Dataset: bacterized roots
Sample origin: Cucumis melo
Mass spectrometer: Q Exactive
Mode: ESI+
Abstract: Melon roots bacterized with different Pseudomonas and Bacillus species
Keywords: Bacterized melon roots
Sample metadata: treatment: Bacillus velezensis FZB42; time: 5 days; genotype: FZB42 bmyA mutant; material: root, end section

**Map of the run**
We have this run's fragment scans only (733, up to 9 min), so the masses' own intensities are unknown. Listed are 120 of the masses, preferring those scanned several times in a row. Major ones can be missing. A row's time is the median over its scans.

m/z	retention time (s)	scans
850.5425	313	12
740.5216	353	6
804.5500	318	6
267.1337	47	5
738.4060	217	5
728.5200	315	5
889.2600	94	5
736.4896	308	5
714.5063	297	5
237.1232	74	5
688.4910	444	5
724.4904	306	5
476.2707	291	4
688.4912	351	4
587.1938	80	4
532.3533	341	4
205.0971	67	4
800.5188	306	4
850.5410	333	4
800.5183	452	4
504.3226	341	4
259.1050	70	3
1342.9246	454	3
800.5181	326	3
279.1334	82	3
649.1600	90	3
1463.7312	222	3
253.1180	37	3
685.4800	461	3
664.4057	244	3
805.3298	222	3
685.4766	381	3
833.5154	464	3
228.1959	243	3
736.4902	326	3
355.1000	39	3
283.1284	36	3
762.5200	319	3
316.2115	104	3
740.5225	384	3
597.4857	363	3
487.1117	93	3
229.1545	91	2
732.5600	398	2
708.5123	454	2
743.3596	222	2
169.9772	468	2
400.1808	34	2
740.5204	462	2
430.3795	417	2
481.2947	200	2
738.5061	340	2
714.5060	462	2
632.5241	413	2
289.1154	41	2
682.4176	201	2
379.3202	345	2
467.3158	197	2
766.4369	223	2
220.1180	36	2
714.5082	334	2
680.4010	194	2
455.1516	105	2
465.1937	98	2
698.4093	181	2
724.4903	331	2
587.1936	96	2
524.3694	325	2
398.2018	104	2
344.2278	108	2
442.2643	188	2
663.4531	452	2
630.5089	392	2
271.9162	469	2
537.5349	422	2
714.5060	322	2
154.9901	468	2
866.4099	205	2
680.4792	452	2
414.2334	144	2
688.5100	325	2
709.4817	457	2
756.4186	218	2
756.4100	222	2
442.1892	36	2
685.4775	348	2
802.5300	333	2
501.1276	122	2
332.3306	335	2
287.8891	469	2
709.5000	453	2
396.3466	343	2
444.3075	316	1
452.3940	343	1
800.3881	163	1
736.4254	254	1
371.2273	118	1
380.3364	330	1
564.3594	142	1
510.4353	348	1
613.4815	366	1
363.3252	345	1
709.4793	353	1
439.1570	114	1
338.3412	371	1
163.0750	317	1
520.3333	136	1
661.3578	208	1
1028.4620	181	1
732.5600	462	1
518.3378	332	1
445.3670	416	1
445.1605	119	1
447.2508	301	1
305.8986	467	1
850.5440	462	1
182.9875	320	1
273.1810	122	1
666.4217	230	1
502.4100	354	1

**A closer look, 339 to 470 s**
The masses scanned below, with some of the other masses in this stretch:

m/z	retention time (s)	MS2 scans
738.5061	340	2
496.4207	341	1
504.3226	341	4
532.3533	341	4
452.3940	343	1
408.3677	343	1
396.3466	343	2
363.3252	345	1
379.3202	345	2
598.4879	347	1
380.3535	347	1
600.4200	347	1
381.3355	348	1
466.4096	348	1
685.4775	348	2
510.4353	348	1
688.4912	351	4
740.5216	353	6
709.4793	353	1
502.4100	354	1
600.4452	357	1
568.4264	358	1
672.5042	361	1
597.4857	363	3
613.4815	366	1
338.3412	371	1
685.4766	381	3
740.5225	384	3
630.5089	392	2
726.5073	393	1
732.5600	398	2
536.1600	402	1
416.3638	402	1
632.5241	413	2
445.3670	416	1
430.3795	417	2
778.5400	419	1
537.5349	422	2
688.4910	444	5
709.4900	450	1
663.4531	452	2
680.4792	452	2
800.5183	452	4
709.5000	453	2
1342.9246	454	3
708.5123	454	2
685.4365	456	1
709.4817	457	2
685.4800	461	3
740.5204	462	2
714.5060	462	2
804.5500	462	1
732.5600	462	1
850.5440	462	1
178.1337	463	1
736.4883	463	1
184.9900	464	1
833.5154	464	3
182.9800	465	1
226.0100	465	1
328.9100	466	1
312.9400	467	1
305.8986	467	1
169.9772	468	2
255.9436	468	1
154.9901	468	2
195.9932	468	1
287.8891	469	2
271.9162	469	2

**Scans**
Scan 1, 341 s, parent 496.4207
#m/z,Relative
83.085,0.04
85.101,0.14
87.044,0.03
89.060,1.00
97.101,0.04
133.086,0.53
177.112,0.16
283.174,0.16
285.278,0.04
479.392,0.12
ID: C26H58NO7+; most likely C26H54O7 as [M+NH4]+. No structure assigned.
Assigned peaks: 85.101 C6H13+; 97.101 C7H13+; 283.174 C12H27O7+; 479.392 C26H55O7+ (loss of NH3)

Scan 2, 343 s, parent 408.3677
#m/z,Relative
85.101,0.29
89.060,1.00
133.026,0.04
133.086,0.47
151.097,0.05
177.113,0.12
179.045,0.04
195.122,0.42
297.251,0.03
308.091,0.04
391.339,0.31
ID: Tentatively 2-[2-[2-(2-tetradecoxyethoxy)ethoxy]ethoxy]ethanol, CCCCCCCCCCCCCCOCCOCCOCCOCCO or a related isomer (C22H46O5, [M+NH4]+). Class: Organooxygen compounds.
Assigned peaks: 85.101 C6H13+; 151.097 C6H15O4+; 195.122 C8H19O5+

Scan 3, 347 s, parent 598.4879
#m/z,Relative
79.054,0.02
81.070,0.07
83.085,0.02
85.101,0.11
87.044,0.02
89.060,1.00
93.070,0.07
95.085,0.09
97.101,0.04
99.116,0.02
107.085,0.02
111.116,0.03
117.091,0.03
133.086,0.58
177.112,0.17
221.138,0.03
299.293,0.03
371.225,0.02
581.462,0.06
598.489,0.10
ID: Tentatively CCCCCCCCCCCCCCCOCCOCCOCCOCCOCCOCCOCCOCCO or a related isomer (C31H64O9, [M+NH4]+). Class: Organooxygen compounds.
Assigned peaks: 81.070 C6H9+; 85.101 C6H13+; 93.070 C7H9+; 95.085 C7H11+; 581.462 C31H65O9+ (loss of NH3); 598.489 precursor

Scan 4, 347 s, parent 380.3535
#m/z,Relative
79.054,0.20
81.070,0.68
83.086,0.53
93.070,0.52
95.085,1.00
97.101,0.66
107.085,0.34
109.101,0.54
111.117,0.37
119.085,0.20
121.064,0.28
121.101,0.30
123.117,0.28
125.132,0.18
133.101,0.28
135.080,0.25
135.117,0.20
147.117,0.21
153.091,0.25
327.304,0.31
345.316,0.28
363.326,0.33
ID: Precursor loses NH3 to 363.326, H2O + NH3 to 345.316. Ranked ion formulas (unconfirmed): C24H46NO2+ 0.74. The first would be C24H45NO2 as [M+H]+. If C24H46NO2+: peaks explained: 363.326 C24H43O2+, 345.316 C24H41O+, 327.304 C24H39+, 153.091 C9H13O2+, 147.117 C11H15+, 135.117 C10H15+, 135.080 C9H11O+, 133.101 C10H13+, 125.132 C9H17+, 123.117 C9H15+, 121.101 C9H13+, 121.064 C8H9O+, 119.085 C9H11+, 111.117 C8H15+, 109.101 C8H13+, 107.085 C8H11+, 97.101 C7H13+, 95.085 C7H11+, 93.070 C7H9+, 83.086 C6H11+, 81.070 C6H9+, 79.054 C6H7+. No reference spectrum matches. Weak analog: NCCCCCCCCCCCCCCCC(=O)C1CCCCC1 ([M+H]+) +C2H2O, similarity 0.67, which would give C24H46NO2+.

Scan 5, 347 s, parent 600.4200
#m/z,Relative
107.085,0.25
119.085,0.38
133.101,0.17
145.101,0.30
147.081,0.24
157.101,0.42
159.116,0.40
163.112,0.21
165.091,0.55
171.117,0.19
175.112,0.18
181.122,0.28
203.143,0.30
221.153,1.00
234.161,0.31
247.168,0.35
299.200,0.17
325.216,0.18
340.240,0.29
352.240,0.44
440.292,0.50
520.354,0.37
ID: Low-mass fragments fit 171.117 C13H15+, 163.112 C11H15O+, 159.116 C12H15+, 157.101 C12H13+, 145.101 C11H13+, 133.101 C10H13+, 119.085 C9H11+, 107.085 C8H11+. No confident formula. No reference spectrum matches.

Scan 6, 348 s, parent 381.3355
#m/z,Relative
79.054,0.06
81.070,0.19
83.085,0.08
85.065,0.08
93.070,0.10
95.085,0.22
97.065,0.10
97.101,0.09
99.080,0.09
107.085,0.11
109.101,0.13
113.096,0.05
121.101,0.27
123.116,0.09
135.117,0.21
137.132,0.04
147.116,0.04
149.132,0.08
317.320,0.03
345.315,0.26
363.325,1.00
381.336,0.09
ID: A weak lead: FA 24:1;O2, C24H46O4, [M+H-H2O]+.
Assigned peaks: 79.054 C6H7+; 81.070 C6H9+; 83.085 C6H11+; 85.065 C5H9O+; 93.070 C7H9+; 95.085 C7H11+; 97.065 C6H9O+; 97.101 C7H13+; 99.080 C6H11O+; 107.085 C8H11+; 109.101 C8H13+; 113.096 C7H13O+; 121.101 C9H13+; 123.116 C9H15+; 135.117 C10H15+; 149.132 C11H17+; 345.315 C24H41O+ (loss of 2 H2O); 363.325 C24H43O2+ (loss of H2O); 381.336 precursor

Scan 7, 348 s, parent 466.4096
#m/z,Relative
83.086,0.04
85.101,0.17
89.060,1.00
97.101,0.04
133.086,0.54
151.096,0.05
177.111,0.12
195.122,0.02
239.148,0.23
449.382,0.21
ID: Tentatively CCCCCCCCCCCCCCCOCCOCCOCCOCCOCCO or a related isomer (C25H52O6, [M+NH4]+). Class: Organooxygen compounds.
Assigned peaks: 85.101 C6H13+; 97.101 C7H13+; 151.096 C6H15O4+; 239.148 C10H23O6+; 449.382 C25H53O6+ (loss of NH3)

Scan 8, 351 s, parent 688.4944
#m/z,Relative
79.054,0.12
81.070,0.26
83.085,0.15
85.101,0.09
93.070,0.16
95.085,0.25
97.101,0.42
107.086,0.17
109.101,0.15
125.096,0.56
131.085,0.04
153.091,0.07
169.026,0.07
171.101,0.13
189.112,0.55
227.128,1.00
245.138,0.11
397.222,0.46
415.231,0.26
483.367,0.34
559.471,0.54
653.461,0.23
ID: Best ion formula, uncertain: C37H70NO10+.
Assigned peaks: 79.054 C6H7+; 81.070 C6H9+; 83.085 C6H11+; 85.101 C6H13+; 93.070 C7H9+; 95.085 C7H11+; 97.101 C7H13+; 107.086 C8H11+; 109.101 C8H13+; 125.096 C8H13O+; 131.085 C10H11+; 153.091 C9H13O2+; 171.101 C9H15O3+; 189.112 C9H17O4+; 227.128 C12H19O4+; 245.138 C12H21O5+; 415.231 C21H35O8+; 483.367 C28H51O6+; 559.471 C36H63O4+; 653.461 C37H65O9+ (loss of H2O + NH3)

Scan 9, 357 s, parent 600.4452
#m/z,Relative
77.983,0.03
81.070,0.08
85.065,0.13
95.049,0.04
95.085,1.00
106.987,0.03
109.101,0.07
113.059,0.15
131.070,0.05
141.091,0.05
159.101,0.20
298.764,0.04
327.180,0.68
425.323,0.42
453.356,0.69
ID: Best ion formula, uncertain: C33H62NO8+.
Assigned peaks: 81.070 C6H9+; 85.065 C5H9O+; 95.085 C7H11+; 109.101 C8H13+; 113.059 C6H9O2+; 131.070 C6H11O3+; 141.091 C8H13O2+; 159.101 C8H15O3+; 327.180 C17H27O6+; 425.323 C25H45O5+; 453.356 C27H49O5+

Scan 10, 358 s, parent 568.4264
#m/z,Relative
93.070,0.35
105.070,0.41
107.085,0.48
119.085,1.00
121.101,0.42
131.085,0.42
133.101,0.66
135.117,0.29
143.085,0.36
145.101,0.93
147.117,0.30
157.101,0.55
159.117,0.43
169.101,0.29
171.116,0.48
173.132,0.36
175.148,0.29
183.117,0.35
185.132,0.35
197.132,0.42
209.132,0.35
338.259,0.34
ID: Low-mass fragments fit 173.132 C13H17+, 171.116 C13H15+, 169.101 C13H13+, 159.117 C12H15+, 157.101 C12H13+, 147.117 C11H15+, 145.101 C11H13+, 143.085 C11H11+, 135.117 C10H15+, 133.101 C10H13+, 131.085 C10H11+, 121.101 C9H13+, 119.085 C9H11+, 107.085 C8H11+, 105.070 C8H9+, 93.070 C7H9+. Ranked ion formulas (unconfirmed): C36H59NO2P+ 0.09. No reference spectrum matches.

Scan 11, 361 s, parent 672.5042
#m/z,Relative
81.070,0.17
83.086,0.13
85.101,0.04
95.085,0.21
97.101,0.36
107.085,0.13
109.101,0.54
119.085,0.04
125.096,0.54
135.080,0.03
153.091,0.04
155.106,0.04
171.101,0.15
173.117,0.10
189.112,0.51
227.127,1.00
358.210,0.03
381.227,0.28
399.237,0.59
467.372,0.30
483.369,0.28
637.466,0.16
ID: Best ion formula, uncertain: C37H70NO9+.
Assigned peaks: 81.070 C6H9+; 83.086 C6H11+; 95.085 C7H11+; 97.101 C7H13+; 107.085 C8H11+; 109.101 C8H13+; 125.096 C8H13O+; 153.091 C9H13O2+; 155.106 C9H15O2+; 171.101 C9H15O3+; 173.117 C9H17O3+; 189.112 C9H17O4+; 227.127 C12H19O4+; 399.237 C21H35O7+; 467.372 C28H51O5+; 483.369 C28H51O6+; 637.466 C37H65O8+ (loss of H2O + NH3)

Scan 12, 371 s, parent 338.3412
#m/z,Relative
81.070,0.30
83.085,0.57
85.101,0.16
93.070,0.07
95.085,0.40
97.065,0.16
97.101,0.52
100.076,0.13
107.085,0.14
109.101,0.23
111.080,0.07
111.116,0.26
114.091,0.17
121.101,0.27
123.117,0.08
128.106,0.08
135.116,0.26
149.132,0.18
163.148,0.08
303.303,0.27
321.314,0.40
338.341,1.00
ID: C22H44NO+; most likely C22H43NO as [M+H]+. No structure assigned. Class: Fatty Acyls.
Assigned peaks: 81.070 C6H9+; 83.085 C6H11+; 85.101 C6H13+; 93.070 C7H9+; 95.085 C7H11+; 97.065 C6H9O+; 97.101 C7H13+; 100.076 C5H10NO+; 107.085 C8H11+; 109.101 C8H13+; 111.080 C7H11O+; 111.116 C8H15+; 114.091 C6H12NO+; 121.101 C9H13+; 123.117 C9H15+; 128.106 C7H14NO+; 135.116 C10H15+; 149.132 C11H17+; 163.148 C12H19+; 303.303 C22H39+ (loss of H2O + NH3); 321.314 C22H41O+ (loss of NH3); 338.341 precursor

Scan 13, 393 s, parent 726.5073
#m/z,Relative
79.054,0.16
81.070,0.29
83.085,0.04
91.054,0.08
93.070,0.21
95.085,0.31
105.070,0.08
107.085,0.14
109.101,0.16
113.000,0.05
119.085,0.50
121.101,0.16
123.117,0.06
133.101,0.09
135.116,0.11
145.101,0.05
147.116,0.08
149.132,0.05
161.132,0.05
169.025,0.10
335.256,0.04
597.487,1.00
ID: Best ion formula, uncertain: C38H74NNaO8P+. This ion alone may not settle the call.
Assigned peaks: 79.054 C6H7+; 81.070 C6H9+; 83.085 C6H11+; 91.054 C7H7+; 93.070 C7H9+; 95.085 C7H11+; 105.070 C8H9+; 107.085 C8H11+; 109.101 C8H13+; 119.085 C9H11+; 121.101 C9H13+; 123.117 C9H15+; 133.101 C10H13+; 135.116 C10H15+; 145.101 C11H13+; 147.116 C11H15+; 149.132 C11H17+; 161.132 C12H17+

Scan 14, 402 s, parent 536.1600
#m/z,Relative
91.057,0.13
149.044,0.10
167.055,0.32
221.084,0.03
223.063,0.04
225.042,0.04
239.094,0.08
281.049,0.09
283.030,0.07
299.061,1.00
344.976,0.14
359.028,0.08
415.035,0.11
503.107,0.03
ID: Likely siloxane background ion.

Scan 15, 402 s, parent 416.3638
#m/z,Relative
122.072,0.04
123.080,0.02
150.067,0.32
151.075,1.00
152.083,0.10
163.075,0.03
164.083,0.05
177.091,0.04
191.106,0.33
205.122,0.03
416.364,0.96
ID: Ranked ion formulas (unconfirmed): C24H51NO2P+ 0.08. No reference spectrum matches.

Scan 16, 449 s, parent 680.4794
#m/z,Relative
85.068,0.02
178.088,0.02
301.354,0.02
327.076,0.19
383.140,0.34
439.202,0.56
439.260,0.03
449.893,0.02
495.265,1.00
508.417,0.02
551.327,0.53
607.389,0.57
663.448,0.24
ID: Likely Tris(2,4-di-tert-butylphenyl)phosphate, CC(C)(C)c1ccc(OP(=O)(Oc2ccc(C(C)(C)C)cc2C(C)(C)C)Oc2ccc(C(C)(C)C)cc2C(C)(C)C)c(C(C)(C)C)c1 (C42H63O4P, [M+NH4]+). Class: Organic phosphoric acids and derivatives.
Candidates for C42H63O4P [M+NH4]+, with the chance of each: Tris(2,4-di-tert-butylphenyl)phosphate, CC(C)(C)c1ccc(OP(=O)(Oc2ccc(C(C)(C)C)cc2C(C)(C)C)Oc2ccc(C(C)(C)C)cc2C(C)(C)C)c(C(C)(C)C)c1: 84%; something else: 16%
Assigned peaks: 327.076 C18H16O4P+; 383.140 C22H24O4P+; 439.202 C26H32O4P+; 495.265 C30H40O4P+; 551.327 C34H48O4P+; 607.389 C38H56O4P+ (loss of C4H11N)

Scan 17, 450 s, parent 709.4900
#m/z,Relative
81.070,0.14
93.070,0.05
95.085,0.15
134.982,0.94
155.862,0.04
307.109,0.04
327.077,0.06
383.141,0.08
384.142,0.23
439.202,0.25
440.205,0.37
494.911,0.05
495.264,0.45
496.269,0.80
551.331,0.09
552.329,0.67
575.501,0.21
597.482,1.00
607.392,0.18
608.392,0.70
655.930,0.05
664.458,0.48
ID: Low-mass fragments fit 95.085 C7H11+, 81.070 C6H9+. No confident formula. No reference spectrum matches.

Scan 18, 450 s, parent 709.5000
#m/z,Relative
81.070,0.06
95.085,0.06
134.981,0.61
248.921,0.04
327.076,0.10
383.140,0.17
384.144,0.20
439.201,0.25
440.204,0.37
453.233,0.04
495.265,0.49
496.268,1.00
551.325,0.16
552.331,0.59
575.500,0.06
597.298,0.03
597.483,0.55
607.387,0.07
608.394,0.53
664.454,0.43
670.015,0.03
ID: Low-mass fragments fit 95.085 C7H11+, 81.070 C6H9+. No confident formula. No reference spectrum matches.

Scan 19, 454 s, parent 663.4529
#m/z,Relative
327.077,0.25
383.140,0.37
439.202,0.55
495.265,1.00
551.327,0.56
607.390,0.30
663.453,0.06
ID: Elutes with scan 16, and the two masses fit one molecule, C42H63O4P, as [M+NH4]+ there and [M+H]+ here. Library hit: Tris(2,4-di-tert-butylphenyl)phosphate; C42H63O4P; [M+H]+; C(C)(C)(C)c1ccc(OP(=O)(Oc2ccc(C(C)(C)C)cc2C(C)(C)C)Oc2ccc(C(C)(C)C)cc2C(C)(C)C)c(C(C)(C)C)c1. Belongs to Organic acids and derivatives > Organic phosphoric acids and derivatives.
Assigned peaks: 383.140 C22H24O4P+; 439.202 C26H32O4P+; 495.265 C30H40O4P+; 551.327 C34H48O4P+; 607.390 C38H56O4P+ (loss of C4H8); 663.453 precursor

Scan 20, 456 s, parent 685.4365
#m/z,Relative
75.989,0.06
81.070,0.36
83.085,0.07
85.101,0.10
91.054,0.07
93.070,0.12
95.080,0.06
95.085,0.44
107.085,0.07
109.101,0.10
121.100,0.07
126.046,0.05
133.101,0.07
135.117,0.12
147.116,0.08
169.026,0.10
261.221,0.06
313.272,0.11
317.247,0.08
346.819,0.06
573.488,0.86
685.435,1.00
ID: Comes out with scan 16, and the two masses fit one molecule, C42H63O4P, as [M+NH4]+ there and [M+Na]+ here. That would make the ion C42H63NaO4P+.
Assigned peaks: 81.070 C6H9+; 83.085 C6H11+; 85.101 C6H13+; 91.054 C7H7+; 93.070 C7H9+; 95.085 C7H11+; 107.085 C8H11+; 109.101 C8H13+; 121.100 C9H13+; 133.101 C10H13+; 135.117 C10H15+; 147.116 C11H15+; 261.221 C18H29O+; 685.435 precursor

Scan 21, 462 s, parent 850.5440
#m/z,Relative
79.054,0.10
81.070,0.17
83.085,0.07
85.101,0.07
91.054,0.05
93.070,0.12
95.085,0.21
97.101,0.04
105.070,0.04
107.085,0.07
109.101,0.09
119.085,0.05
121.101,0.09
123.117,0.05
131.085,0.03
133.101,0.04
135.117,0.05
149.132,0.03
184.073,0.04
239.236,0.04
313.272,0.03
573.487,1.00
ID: Level 3: PI 34:3 | C43H77O13P | [M+NH4]+.
Assigned peaks: 79.054 C6H7+; 81.070 C6H9+; 83.085 C6H11+; 85.101 C6H13+; 91.054 C7H7+; 93.070 C7H9+; 95.085 C7H11+; 97.101 C7H13+; 105.070 C8H9+; 107.085 C8H11+; 109.101 C8H13+; 119.085 C9H11+; 121.101 C9H13+; 123.117 C9H15+; 133.101 C10H13+; 135.117 C10H15+; 573.487 C37H65O4+

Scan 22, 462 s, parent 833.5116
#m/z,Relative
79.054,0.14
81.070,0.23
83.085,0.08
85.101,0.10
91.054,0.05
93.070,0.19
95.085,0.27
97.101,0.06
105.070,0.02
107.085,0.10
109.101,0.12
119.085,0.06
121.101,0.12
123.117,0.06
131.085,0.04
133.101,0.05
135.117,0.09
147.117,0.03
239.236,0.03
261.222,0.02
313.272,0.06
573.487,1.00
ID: Appears at about the same time as scan 21, and together they fit one molecule, C43H77O13P, as [M+NH4]+ there and [M+H]+ here. A weak lead: PI 34:3, C43H77O13P, [M+H]+.
Assigned peaks: 79.054 C6H7+; 81.070 C6H9+; 83.085 C6H11+; 85.101 C6H13+; 91.054 C7H7+; 93.070 C7H9+; 95.085 C7H11+; 97.101 C7H13+; 107.085 C8H11+; 109.101 C8H13+; 119.085 C9H11+; 121.101 C9H13+; 123.117 C9H15+; 131.085 C10H11+; 133.101 C10H13+; 135.117 C10H15+; 313.272 C19H37O3+; 573.487 C37H65O4+

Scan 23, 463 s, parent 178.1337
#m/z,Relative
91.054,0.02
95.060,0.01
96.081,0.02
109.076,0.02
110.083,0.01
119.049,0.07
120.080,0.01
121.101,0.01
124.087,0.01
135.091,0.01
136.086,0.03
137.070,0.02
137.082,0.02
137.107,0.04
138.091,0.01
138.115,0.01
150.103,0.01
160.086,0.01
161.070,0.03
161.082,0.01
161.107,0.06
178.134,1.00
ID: Best ion formula, uncertain: C10H16N3+. The call may need more than this one scan.
Assigned peaks: 91.054 C7H7+ (loss of C3H9N3); 95.060 C5H7N2+ (loss of C5H9N); 96.081 C6H10N+ (loss of C4H6N2); 109.076 C6H9N2+ (loss of C4H7N); 120.080 C8H10N+ (loss of C2H6N2); 121.101 C9H13+ (loss of CH3N3); 124.087 C6H10N3+ (loss of C4H6); 135.091 C8H11N2+ (loss of C2H5N); 136.086 C7H10N3+ (loss of C3H6); 137.107 C8H13N2+ (loss of C2H3N); 150.103 C8H12N3+ (loss of C2H4); 161.107 C10H13N2+ (loss of NH3); 178.134 precursor

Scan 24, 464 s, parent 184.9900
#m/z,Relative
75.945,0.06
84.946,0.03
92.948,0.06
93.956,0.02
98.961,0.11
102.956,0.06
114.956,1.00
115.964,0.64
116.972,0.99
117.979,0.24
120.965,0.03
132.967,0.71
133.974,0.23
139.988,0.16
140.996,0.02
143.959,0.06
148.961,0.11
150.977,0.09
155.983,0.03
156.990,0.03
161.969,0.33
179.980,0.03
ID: Likely inorganic or metal-containing ion.

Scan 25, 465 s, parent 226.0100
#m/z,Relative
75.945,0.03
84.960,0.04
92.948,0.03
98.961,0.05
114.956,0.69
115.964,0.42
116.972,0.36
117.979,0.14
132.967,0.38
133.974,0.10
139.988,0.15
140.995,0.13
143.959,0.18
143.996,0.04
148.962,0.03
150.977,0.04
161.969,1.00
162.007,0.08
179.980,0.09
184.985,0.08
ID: Likely inorganic or metal-containing ion.

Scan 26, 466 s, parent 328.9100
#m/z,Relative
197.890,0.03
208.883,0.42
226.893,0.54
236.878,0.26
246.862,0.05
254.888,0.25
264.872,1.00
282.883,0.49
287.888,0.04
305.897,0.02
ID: Likely inorganic or metal-containing ion.

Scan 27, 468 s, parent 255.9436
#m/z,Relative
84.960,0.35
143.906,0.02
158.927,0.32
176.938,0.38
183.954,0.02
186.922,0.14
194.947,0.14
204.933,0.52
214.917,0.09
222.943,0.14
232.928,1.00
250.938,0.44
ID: Likely inorganic or metal-containing ion.

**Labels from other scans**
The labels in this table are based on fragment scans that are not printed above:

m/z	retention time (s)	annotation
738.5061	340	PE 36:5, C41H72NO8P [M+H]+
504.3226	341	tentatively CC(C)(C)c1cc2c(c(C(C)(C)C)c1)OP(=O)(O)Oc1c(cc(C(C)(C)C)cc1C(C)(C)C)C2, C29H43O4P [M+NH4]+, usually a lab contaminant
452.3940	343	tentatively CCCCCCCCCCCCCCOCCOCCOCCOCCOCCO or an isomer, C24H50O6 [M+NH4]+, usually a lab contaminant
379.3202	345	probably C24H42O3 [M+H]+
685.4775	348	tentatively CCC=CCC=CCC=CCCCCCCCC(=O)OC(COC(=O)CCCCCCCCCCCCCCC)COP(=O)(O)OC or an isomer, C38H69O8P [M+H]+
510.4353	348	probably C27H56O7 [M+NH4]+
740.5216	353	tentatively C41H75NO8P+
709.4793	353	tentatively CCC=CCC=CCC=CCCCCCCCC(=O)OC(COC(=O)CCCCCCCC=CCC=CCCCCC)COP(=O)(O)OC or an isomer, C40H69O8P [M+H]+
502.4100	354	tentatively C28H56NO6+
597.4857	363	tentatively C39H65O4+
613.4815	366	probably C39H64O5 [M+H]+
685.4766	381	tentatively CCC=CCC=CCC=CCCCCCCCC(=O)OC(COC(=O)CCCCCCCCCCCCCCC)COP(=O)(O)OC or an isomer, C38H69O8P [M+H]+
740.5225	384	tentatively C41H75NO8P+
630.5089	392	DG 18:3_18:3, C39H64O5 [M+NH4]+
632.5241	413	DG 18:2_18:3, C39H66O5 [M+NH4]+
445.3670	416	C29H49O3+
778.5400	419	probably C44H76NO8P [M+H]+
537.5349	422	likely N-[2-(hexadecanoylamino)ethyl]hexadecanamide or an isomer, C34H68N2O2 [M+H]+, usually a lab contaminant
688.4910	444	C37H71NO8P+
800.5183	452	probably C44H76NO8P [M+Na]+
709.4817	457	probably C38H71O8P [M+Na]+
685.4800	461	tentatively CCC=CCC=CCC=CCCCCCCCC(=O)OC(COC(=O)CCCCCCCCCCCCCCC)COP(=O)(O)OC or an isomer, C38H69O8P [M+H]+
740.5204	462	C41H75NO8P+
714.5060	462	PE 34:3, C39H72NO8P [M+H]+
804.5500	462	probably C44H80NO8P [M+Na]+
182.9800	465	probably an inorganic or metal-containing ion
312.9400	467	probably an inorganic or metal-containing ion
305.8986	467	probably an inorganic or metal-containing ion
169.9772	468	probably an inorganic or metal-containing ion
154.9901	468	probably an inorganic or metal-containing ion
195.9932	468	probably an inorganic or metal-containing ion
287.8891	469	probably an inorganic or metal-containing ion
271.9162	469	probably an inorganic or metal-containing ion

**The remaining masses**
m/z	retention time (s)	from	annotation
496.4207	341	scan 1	probably C26H54O7 [M+NH4]+
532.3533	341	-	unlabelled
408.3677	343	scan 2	tentatively 2-[2-[2-(2-tetradecoxyethoxy)ethoxy]ethoxy]ethanol or an isomer, C22H46O5 [M+NH4]+, usually a lab contaminant
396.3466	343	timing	probably [M+NH4]+ of the molecule that gives 379.3202 (C24H42O3)
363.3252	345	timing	probably [M+H-2H2O]+ of the molecule that gives 381.3355 (tentatively FA 24:1;O2)
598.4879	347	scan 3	tentatively CCCCCCCCCCCCCCCOCCOCCOCCOCCOCCOCCOCCOCCO or an isomer, C31H64O9 [M+NH4]+, usually a lab contaminant
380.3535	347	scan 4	unlabelled
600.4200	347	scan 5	unlabelled
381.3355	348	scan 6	tentatively FA 24:1;O2, C24H46O4 [M+H-H2O]+
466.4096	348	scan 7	tentatively CCCCCCCCCCCCCCCOCCOCCOCCOCCOCCO or an isomer, C25H52O6 [M+NH4]+, usually a lab contaminant
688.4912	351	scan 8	tentatively C37H70NO10+
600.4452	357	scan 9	tentatively C33H62NO8+
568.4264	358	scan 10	unlabelled
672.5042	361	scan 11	tentatively C37H70NO9+
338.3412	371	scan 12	probably C22H43NO [M+H]+
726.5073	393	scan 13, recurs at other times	tentatively C38H74NNaO8P+ (perhaps background, or a peak's tail)
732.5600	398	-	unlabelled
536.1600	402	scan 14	probably a siloxane background ion
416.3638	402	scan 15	unlabelled
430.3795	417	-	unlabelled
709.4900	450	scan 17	unlabelled
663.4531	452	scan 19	putatively Tris(2,4-di-tert-butylphenyl)phosphate, C42H63O4P [M+H]+, usually a lab contaminant
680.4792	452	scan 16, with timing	probably [M+NH4]+ of the molecule that gives 663.4531 (putatively Tris(2,4-di-tert-butylphenyl)phosphate), usually a lab contaminant
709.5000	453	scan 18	unlabelled
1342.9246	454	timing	probably [2M+NH4]+ of the molecule that gives 663.4531 (putatively Tris(2,4-di-tert-butylphenyl)phosphate), usually a lab contaminant
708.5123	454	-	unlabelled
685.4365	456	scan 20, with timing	probably [M+Na]+ of the molecule that gives 663.4531 (putatively Tris(2,4-di-tert-butylphenyl)phosphate), usually a lab contaminant
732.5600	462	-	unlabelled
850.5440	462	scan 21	PI 34:3, C43H77O13P [M+NH4]+
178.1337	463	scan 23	tentatively C10H16N3+
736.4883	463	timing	probably [M+Na]+ of the molecule that gives 714.5060 (PE 34:3)
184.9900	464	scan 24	probably an inorganic or metal-containing ion
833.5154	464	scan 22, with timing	probably [M+H]+ of the molecule that gives 850.5440 (PI 34:3)
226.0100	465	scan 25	probably an inorganic or metal-containing ion
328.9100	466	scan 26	probably an inorganic or metal-containing ion
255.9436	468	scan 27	probably an inorganic or metal-containing ion

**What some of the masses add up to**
- At 345 s, 2 masses probably come from one molecule, C24H42O3: 379.3202 [M+H]+ and 396.3466 [M+NH4]+.
- At 348 s, 2 masses probably come from one molecule, tentatively FA 24:1;O2 (C24H46O4): 381.3355 [M+H-H2O]+ and 363.3252 [M+H-2H2O]+.
- At 452 s, 4 masses probably come from one molecule, putatively Tris(2,4-di-tert-butylphenyl)phosphate (C42H63O4P), usually a lab contaminant: 663.4531 [M+H]+, 685.4365 [M+Na]+, 680.4792 [M+NH4]+ and 1342.9246 [2M+NH4]+.
- At 462 s, 2 masses probably come from one molecule, PE 34:3 (C39H72NO8P): 714.5060 [M+H]+ and 736.4883 [M+Na]+.
- At 462 s, 2 masses probably come from one molecule, PI 34:3 (C43H77O13P): 850.5440 [M+NH4]+ and 833.5154 [M+H]+.